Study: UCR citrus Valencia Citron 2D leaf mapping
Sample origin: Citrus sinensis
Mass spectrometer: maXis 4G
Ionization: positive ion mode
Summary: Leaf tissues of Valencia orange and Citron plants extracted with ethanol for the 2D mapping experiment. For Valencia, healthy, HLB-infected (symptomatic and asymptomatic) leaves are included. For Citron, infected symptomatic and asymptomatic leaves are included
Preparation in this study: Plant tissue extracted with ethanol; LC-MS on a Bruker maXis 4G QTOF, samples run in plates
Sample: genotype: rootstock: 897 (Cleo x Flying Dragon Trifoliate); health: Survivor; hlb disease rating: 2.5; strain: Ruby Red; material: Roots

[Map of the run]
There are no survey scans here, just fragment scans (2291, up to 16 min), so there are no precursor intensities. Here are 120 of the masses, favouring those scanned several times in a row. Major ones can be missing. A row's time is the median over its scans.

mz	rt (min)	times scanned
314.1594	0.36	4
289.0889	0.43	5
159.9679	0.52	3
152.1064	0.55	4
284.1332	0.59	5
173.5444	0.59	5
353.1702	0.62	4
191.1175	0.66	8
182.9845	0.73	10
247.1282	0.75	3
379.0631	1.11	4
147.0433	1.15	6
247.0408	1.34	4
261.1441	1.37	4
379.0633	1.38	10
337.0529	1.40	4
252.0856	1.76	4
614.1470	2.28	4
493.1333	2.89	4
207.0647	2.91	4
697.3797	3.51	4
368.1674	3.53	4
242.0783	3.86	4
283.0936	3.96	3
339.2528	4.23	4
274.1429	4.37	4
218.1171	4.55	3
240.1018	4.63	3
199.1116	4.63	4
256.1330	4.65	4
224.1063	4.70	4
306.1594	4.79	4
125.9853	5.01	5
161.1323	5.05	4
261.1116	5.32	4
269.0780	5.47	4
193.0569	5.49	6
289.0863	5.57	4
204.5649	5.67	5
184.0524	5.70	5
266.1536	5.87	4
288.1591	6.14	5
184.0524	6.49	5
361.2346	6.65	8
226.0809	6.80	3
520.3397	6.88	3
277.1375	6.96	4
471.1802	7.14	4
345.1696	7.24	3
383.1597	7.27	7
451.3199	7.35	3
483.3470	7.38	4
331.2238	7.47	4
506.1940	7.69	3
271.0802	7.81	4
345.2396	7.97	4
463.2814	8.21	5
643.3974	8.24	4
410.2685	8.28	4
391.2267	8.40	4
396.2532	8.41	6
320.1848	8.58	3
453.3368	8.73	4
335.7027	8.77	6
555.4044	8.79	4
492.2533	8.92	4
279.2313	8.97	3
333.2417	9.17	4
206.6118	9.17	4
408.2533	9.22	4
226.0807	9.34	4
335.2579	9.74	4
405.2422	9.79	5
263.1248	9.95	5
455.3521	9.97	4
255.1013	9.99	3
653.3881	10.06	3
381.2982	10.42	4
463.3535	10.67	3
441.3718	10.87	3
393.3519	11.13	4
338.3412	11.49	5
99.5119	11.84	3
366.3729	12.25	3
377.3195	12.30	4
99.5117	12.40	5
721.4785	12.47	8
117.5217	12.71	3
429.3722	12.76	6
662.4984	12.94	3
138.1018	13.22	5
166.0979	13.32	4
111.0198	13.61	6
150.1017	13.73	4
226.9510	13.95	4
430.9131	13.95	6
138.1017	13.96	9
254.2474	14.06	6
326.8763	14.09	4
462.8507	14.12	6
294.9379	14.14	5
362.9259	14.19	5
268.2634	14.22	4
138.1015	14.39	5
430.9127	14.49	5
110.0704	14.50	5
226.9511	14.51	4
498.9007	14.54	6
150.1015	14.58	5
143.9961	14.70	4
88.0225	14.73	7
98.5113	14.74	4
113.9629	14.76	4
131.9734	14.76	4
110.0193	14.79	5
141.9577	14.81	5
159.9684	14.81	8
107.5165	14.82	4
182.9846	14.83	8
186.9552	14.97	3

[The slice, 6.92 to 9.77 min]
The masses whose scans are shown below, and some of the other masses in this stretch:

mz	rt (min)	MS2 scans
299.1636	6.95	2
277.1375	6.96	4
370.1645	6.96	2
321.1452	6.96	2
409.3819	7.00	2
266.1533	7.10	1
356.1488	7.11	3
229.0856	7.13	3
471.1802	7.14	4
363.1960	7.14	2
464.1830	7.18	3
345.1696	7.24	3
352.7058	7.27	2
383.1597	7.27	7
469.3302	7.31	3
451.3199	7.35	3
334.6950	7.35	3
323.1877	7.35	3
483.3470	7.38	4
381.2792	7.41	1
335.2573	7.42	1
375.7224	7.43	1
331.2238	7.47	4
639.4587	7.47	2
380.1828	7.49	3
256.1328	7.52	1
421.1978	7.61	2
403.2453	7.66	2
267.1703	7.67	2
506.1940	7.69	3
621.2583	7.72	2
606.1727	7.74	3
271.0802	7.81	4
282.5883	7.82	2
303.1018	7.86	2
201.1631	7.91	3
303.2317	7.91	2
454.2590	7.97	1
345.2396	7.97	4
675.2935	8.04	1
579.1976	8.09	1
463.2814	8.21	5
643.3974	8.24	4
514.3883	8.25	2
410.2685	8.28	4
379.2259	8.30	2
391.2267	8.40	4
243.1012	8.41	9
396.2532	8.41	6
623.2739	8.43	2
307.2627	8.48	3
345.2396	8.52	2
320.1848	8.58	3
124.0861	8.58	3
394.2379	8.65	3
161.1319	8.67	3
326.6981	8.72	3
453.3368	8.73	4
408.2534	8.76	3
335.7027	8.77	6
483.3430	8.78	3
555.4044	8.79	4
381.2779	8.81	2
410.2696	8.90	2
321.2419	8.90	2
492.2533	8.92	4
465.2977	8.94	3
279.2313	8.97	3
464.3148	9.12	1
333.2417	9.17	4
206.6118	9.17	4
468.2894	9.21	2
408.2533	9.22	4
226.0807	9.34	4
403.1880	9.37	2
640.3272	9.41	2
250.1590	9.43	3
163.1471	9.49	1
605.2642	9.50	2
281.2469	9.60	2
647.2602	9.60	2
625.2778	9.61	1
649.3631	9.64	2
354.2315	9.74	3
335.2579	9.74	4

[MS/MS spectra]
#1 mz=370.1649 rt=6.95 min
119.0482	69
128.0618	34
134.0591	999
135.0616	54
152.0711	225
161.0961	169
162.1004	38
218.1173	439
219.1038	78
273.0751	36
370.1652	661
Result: Composition C21H24NO5+; not identified further.
Peak formulas, by exact mass:
  370.1652 = C21H24NO5+ precursor
  218.1173 = C13H16NO2+
  161.0961 = C11H13O+
  134.0591 = C8H8NO+
  119.0482 = C8H7O+

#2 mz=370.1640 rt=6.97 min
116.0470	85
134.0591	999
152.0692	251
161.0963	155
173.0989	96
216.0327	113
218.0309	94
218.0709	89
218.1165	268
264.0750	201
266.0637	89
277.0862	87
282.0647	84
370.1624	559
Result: Composition C21H24NO5+; not identified further.
Peak formulas, by exact mass:
  218.1165 = C13H16NO2+
  161.0963 = C11H13O+
  152.0692 = C8H10NO2+
  134.0591 = C8H8NO+

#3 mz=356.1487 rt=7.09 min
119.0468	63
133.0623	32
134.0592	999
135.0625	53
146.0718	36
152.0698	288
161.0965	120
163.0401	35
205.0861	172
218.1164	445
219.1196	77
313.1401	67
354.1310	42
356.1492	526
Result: Ion C20H22NO5+, likely [M+H]+ of C20H21NO5; structure open.
Peak formulas, by exact mass:
  356.1492 = C20H22NO5+ precursor
  218.1164 = C13H16NO2+
  152.0698 = C8H10NO2+
  134.0592 = C8H8NO+

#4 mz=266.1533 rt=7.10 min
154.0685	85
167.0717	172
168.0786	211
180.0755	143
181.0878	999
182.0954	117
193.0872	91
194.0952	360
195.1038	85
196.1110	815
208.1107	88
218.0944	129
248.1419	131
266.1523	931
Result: Composition C18H20NO+; not identified further.
Peak formulas, by exact mass:
  266.1523 = C18H20NO+ precursor
  248.1419 = C18H18N+ (loss of H2O)
  208.1107 = C15H14N+ (loss of C3H6O)
  196.1110 = C14H14N+ (loss of C4H6O)
  194.0952 = C14H12N+ (loss of C4H8O)
  182.0954 = C13H12N+ (loss of C5H8O)
  181.0878 = C13H11N+•
  167.0717 = C12H9N+•

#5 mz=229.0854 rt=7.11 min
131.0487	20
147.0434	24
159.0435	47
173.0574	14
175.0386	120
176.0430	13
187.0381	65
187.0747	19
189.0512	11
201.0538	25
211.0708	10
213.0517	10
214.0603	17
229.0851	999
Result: Composition C14H13O3+; not identified further.
Peak formulas, by exact mass:
  229.0851 = C14H13O3+ precursor
  201.0538 = C12H9O3+ (loss of C2H4)
  187.0747 = C12H11O2+ (loss of C2H2O)
  187.0381 = C11H7O3+ (loss of C3H6)
  175.0386 = C10H7O3+ (loss of C4H6)
  159.0435 = C10H7O2+ (loss of C4H6O)
  147.0434 = C9H7O2+ (loss of C5H6O)
  131.0487 = C9H7O+ (loss of C5H6O2)

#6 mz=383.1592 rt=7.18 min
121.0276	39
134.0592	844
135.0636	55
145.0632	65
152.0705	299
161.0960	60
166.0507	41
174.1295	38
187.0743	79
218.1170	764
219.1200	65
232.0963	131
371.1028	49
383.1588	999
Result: Ion C21H23N2O5+, likely [M+H]+ of C21H22N2O5; structure open.
Peak formulas, by exact mass:
  383.1588 = C21H23N2O5+ precursor
  232.0963 = C13H14NO3+
  218.1170 = C13H16NO2+
  187.0743 = C12H11O2+
  161.0960 = C11H13O+
  152.0705 = C8H10NO2+
  145.0632 = C10H9O+
  134.0592 = C8H8NO+
  121.0276 = C7H5O2+

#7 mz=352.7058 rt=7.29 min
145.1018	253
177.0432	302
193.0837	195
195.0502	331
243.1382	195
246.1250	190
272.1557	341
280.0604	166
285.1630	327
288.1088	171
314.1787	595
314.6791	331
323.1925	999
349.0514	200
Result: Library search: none. Formula: undetermined.

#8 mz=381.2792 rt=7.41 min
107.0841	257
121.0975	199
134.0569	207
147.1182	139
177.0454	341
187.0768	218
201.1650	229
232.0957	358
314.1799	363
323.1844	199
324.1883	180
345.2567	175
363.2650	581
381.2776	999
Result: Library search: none. Formula: undetermined. Mass differences fit 2 H2O to 345.2567.

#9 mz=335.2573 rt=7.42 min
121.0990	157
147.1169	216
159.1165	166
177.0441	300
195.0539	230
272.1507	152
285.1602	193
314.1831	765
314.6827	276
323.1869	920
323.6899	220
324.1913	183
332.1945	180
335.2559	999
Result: Best ion formula, uncertain: C21H35O3+. Some main peaks are unassigned, so the spectrum may be mixed.

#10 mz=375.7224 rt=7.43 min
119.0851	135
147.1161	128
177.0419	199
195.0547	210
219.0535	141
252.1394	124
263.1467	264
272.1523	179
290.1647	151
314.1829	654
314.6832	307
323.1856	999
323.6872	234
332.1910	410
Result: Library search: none. Formula: undetermined. Low-mass fragments fit 147.1161 C11H15+, 119.0851 C9H11+.

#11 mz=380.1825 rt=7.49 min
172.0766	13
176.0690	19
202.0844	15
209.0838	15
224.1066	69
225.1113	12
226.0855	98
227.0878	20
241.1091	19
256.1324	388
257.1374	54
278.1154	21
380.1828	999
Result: Ion C21H27NNaO4+, likely [M+Na]+ of C21H27NO4; structure open. Likely class: Quinolines and derivatives.
Peak formulas, by exact mass:
  380.1828 = C21H27NNaO4+ precursor
  278.1154 = C18H16NO2+
  256.1324 = C16H18NO2+
  226.0855 = C14H12NO2+
  224.1066 = C15H14NO+
  176.0690 = C10H10NO2+

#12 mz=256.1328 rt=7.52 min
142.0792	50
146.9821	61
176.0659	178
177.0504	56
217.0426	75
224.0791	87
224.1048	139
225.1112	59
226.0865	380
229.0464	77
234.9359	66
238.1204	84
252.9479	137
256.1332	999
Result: Composition C16H18NO2+; not identified further.

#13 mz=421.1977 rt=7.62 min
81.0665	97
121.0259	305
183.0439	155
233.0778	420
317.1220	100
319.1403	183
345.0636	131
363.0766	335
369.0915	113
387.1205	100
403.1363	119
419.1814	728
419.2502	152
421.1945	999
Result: Best ion formula, uncertain: C24H30NaO5+.

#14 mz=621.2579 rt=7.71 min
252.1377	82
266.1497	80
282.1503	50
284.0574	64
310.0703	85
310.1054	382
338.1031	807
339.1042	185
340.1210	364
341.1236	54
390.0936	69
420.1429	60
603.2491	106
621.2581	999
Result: Formula C32H39F3N2O5S ([M+H]+), rings plus double bonds: 13. No structure assigned.
Peak formulas, by exact mass:
  621.2581 = C32H40F3N2O5S+ precursor
  603.2491 = C32H38F3N2O4S+ (loss of H2O)
  390.0936 = C20H15F3NO4+
  338.1031 = C22H14N2O2+•
  284.0574 = C12H14NO5S+

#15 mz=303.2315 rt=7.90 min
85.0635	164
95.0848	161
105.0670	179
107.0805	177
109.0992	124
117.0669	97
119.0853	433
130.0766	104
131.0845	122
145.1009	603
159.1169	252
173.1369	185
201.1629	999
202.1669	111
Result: Composition C20H31O2+; not identified further.
Peak formulas, by exact mass:
  201.1629 = C15H21+
  159.1169 = C12H15+
  145.1009 = C11H13+
  131.0845 = C10H11+
  130.0766 = C10H10+•
  119.0853 = C9H11+
  95.0848 = C7H11+
  85.0635 = C5H9O+

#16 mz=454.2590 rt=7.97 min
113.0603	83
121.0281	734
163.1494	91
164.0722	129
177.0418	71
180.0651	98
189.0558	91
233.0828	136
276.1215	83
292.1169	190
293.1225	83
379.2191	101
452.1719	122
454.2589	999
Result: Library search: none. Formula: undetermined.

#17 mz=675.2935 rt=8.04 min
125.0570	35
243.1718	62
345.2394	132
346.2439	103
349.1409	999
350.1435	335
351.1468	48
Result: Best ion formula, uncertain: C40H44NaO8+.
Peak formulas, by exact mass:
  349.1409 = C22H21O4+
  345.2394 = C20H34NaO3+
  243.1718 = C15H24NaO+

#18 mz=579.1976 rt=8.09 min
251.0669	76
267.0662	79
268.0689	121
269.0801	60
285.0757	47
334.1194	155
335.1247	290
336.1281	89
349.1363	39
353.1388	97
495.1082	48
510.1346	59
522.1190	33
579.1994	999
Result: Ion C33H32NaO8+, likely [M+Na]+ of C33H32O8; structure open.
Candidates for C33H32O8 [M+Na]+, with the chance of each:
  C=CC(C)(C)c1c2c(c(OC3c4c(ccc5ccc(=O)oc45)OC(C)(C)C3O)c3ccc(=O)oc13)C=CC(C)(C)O2 9%
  C=CC(C)(C)c1c2c(cc3ccc(=O)oc13)C(OC1c3c(ccc4ccc(=O)oc34)OC(C)(C)C1O)=CC(C)(C)O2 3%
  other 88%
Peak formulas, by exact mass:
  335.1247 = C19H20NaO4+
  334.1194 = C21H18O4+•
  269.0801 = C16H13O4+
  268.0689 = C14H13NaO4+•
  251.0669 = C14H12NaO3+

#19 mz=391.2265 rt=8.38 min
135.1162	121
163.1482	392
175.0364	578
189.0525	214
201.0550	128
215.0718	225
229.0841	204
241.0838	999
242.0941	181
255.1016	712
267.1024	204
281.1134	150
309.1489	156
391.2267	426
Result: Best ion formula, uncertain: C26H31O3+. A better scan would help confirm this.

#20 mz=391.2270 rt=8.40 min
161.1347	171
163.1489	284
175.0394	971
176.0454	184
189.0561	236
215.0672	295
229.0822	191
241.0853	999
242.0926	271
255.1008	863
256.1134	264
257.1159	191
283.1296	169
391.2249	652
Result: Best ion formula, uncertain: C26H31O3+. A better scan would help confirm this.

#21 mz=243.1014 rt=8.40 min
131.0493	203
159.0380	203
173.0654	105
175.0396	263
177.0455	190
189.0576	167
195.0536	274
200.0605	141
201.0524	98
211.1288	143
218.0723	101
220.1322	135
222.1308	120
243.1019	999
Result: Best ion formula, uncertain: C15H15O3+. A better scan would help confirm this.

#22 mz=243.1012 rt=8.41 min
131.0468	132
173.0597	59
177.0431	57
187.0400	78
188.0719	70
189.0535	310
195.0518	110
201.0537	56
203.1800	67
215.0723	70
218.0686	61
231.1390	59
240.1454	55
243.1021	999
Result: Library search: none. Formula: undetermined. Mass differences fit C3H6 to 201.0537.

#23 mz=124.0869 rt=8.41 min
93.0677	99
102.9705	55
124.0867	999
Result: Best ion formula, uncertain: C6H10N3+. A better scan would help confirm this.

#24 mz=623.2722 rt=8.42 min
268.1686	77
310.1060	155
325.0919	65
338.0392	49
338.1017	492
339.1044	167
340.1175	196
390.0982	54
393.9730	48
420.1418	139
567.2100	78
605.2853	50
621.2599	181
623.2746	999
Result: Best ion formula, uncertain: C32H40ClN6O5+.
Peak formulas, by exact mass:
  623.2746 = C32H40ClN6O5+ precursor
  567.2100 = C28H32ClN6O5+ (loss of C4H8)
  420.1418 = C19H23ClN5O4+
  390.0982 = C22H17ClN3O2+
  325.0919 = C16H13N4O4+
  268.1686 = C18H22NO+

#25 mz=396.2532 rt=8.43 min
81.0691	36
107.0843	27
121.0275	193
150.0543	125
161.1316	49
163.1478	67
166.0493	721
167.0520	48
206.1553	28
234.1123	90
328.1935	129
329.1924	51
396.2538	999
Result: Best ion formula, uncertain: C25H34NO3+.
Peak formulas, by exact mass:
  396.2538 = C25H34NO3+ precursor
  234.1123 = C13H16NO3+
  166.0493 = C8H8NO3+
  163.1478 = C12H19+
  161.1316 = C12H17+
  150.0543 = C8H8NO2+
  121.0275 = C7H5O2+
  81.0691 = C6H9+

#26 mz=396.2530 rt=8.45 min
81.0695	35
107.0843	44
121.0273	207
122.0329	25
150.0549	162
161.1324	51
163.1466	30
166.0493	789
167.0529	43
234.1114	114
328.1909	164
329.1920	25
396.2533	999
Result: Best ion formula, uncertain: C25H34NO3+.
Peak formulas, by exact mass:
  396.2533 = C25H34NO3+ precursor
  234.1114 = C13H16NO3+
  166.0493 = C8H8NO3+
  161.1324 = C12H17+
  150.0549 = C8H8NO2+
  121.0273 = C7H5O2+
  107.0843 = C8H11+
  81.0695 = C6H9+

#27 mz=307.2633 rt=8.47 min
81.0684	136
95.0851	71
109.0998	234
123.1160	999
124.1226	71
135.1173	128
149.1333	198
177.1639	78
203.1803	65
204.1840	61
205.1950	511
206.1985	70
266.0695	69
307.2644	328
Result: Best ion formula, uncertain: C20H35O2+. A better scan would help confirm this.
Candidates for C20H34O2 [M+H]+, with the chance of each:
  Plaunotol, CC(C)=CCCC(C)=CCCC(=CCCC(C)=CCO)CO 15%
  2-[(2E,6E)-3,7,11-trimethyldodeca-2,6,10-trienoxy]oxane, CC(C)=CCCC(C)=CCCC(C)=CCOC1CCCCO1 4%
  CCC(C)C(=O)OC1(C)CCC23CC1C(C)(C)C2CCC3C 3%
  2-[(6E)-3,7,11-trimethyldodeca-1,6,10-trien-3-yl]oxyoxane, C=CC(C)(CCC=C(C)CCC=C(C)C)OC1CCCCO1 3%
  other 75%
Peak formulas, by exact mass:
  307.2644 = C20H35O2+ precursor
  205.1950 = C15H25+
  177.1639 = C13H21+
  123.1160 = C9H15+
  109.0998 = C8H13+
  95.0851 = C7H11+

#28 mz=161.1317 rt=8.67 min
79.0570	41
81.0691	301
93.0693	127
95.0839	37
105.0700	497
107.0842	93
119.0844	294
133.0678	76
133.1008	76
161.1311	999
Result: Composition C12H17+; not identified further.
Peak formulas, by exact mass:
  161.1311 = C12H17+ precursor
  133.1008 = C10H13+ (loss of C2H4)
  119.0844 = C9H11+ (loss of C3H6)
  107.0842 = C8H11+ (loss of C4H6)
  105.0700 = C8H9+ (loss of C4H8)
  93.0693 = C7H9+ (loss of C5H8)
  81.0691 = C6H9+ (loss of C6H8)

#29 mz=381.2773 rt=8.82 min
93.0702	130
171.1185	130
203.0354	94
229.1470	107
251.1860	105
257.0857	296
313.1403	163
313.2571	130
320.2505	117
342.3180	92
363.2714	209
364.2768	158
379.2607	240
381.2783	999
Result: Best ion formula, uncertain: C26H37O2+. Possibly formed in the source.

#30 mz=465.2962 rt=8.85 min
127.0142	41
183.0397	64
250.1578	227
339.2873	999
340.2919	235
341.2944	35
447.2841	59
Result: Ion C23H46O7P+, likely [M+H]+ of C23H45O7P; structure open. Likely class: Glycerophospholipids.
Candidates for C23H45O7P [M+H]+, with the chance of each:
  CCCCCCCCC=CCCCCCCCC(=O)OCC(O)COP(=O)(O)OCC 48%
  CCCCCCCCC=CCCCCCCCC(=O)OCC(O)COP(=O)(OC)OC 19%
  other 33%
Peak formulas, by exact mass:
  447.2841 = C23H44O6P+ (loss of H2O)
  339.2873 = C21H39O3+
  127.0142 = C2H8O4P+

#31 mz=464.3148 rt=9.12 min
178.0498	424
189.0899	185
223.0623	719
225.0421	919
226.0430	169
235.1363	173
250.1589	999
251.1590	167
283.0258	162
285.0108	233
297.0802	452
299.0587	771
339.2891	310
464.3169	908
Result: Reads as siloxane background ion.

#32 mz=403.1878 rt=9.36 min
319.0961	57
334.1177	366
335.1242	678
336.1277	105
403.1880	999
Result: Ion C24H28NaO4+, likely [M+Na]+ of C24H28O4; structure open.
Candidates for C24H28O4 [M+Na]+, with the chance of each:
  Ponfolin, C=CC(C)(C)Oc1c2c(c(C(C)(C)C=C)c3oc(=O)ccc13)OC(C)(C)C=C2 26%
  Clausarin, C=CC(C)(C)c1cc2c(O)c3c(c(C(C)(C)C=C)c2oc1=O)OC(C)(C)C=C3 4%
  other 70%
Peak formulas, by exact mass:
  403.1880 = C24H28NaO4+ precursor
  335.1242 = C19H20NaO4+ (loss of C5H8)

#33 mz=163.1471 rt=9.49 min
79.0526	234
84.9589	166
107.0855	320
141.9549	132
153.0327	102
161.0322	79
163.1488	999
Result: Best ion formula, uncertain: C12H19+. A better scan would help confirm this.

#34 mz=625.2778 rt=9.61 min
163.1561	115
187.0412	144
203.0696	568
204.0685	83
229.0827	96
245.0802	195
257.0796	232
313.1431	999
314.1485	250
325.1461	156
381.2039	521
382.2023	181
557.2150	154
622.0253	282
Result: Composition C38H41O8+; not identified further.
Peak formulas, by exact mass:
  557.2150 = C33H33O8+ (loss of C5H8)
  381.2039 = C24H29O4+
  313.1431 = C19H21O4+
  257.0796 = C15H13O4+
  245.0802 = C14H13O4+
  203.0696 = C12H11O3+

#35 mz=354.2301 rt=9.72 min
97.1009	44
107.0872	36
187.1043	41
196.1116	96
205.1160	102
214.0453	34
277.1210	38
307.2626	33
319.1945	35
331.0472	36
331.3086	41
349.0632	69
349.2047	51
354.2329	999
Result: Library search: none. Formula: undetermined. Low-mass fragments fit 97.1009 C7H13+.

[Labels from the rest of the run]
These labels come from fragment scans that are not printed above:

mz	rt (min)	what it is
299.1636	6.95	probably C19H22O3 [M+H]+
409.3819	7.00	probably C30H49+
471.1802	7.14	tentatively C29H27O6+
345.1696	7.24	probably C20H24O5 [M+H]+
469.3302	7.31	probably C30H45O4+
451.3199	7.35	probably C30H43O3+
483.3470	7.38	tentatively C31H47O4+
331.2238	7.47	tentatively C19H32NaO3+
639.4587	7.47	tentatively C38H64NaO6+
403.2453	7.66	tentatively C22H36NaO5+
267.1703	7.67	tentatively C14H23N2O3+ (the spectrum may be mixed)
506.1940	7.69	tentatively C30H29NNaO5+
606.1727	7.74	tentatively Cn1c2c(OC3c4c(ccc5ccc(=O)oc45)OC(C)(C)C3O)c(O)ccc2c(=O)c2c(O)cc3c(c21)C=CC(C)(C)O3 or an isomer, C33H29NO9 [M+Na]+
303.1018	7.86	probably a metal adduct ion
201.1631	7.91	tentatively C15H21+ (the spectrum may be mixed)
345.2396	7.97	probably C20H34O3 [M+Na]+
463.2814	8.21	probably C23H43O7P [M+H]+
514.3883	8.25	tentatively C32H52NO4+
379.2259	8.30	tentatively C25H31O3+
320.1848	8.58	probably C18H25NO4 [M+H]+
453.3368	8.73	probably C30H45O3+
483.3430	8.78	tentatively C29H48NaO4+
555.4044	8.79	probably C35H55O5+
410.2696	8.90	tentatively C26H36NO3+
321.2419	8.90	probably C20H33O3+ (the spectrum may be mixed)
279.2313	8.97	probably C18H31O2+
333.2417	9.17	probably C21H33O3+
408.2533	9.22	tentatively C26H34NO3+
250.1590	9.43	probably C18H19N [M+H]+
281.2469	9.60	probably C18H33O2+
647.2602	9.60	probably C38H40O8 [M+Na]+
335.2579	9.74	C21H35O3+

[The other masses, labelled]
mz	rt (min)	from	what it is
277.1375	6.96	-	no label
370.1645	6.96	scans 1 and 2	C21H24NO5+
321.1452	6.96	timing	probably [M+Na]+ of the molecule that gives 299.1636 (C19H22O3)
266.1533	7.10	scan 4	C18H20NO+
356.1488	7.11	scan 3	probably C20H21NO5 [M+H]+
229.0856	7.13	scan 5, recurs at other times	C14H13O3+ (perhaps background, or a peak's tail)
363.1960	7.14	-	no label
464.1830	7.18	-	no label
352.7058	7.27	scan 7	no label
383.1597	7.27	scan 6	probably C21H22N2O5 [M+H]+
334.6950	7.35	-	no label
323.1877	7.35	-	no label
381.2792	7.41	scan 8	no label
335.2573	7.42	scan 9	tentatively C21H35O3+ (the spectrum may be mixed)
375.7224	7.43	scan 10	no label
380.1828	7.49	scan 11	probably C21H27NO4 [M+Na]+
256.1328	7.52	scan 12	probably C16H18NO2+
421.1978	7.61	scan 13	tentatively C24H30NaO5+
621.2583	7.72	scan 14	probably C32H39F3N2O5S [M+H]+
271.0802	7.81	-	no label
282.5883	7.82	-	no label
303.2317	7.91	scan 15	C20H31O2+
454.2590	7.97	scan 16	no label
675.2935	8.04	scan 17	tentatively C40H44NaO8+
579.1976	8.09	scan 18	probably C33H32O8 [M+Na]+
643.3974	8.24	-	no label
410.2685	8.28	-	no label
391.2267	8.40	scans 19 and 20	tentatively C26H31O3+
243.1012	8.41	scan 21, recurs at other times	tentatively C15H15O3+ (perhaps background, or a peak's tail)
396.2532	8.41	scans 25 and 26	tentatively C25H34NO3+
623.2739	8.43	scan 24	tentatively C32H40ClN6O5+
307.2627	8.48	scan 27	tentatively C20H35O2+
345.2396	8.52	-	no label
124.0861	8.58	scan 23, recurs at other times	tentatively C6H10N3+ (perhaps background, or a peak's tail)
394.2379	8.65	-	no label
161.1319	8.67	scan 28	C12H17+
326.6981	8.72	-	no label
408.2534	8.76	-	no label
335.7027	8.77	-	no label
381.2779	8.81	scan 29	tentatively C26H37O2+
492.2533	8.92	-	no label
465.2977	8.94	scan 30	probably C23H45O7P [M+H]+
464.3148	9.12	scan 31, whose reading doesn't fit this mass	no label
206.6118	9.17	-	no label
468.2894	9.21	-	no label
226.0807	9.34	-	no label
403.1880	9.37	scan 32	probably C24H28O4 [M+Na]+
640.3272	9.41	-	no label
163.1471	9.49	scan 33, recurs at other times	tentatively C12H19+ (perhaps background, or a peak's tail)
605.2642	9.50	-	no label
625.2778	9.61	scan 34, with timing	probably [M+H]+ of the molecule that gives 647.2602 (C38H40O8)
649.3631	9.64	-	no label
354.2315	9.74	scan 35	no label

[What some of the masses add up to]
- At 6.95 min, 2 masses probably come from one molecule, C19H22O3: 299.1636 [M+H]+ and 321.1452 [M+Na]+.
- At 9.60 min, 2 masses probably come from one molecule, C38H40O8: 647.2602 [M+Na]+ and 625.2778 [M+H]+.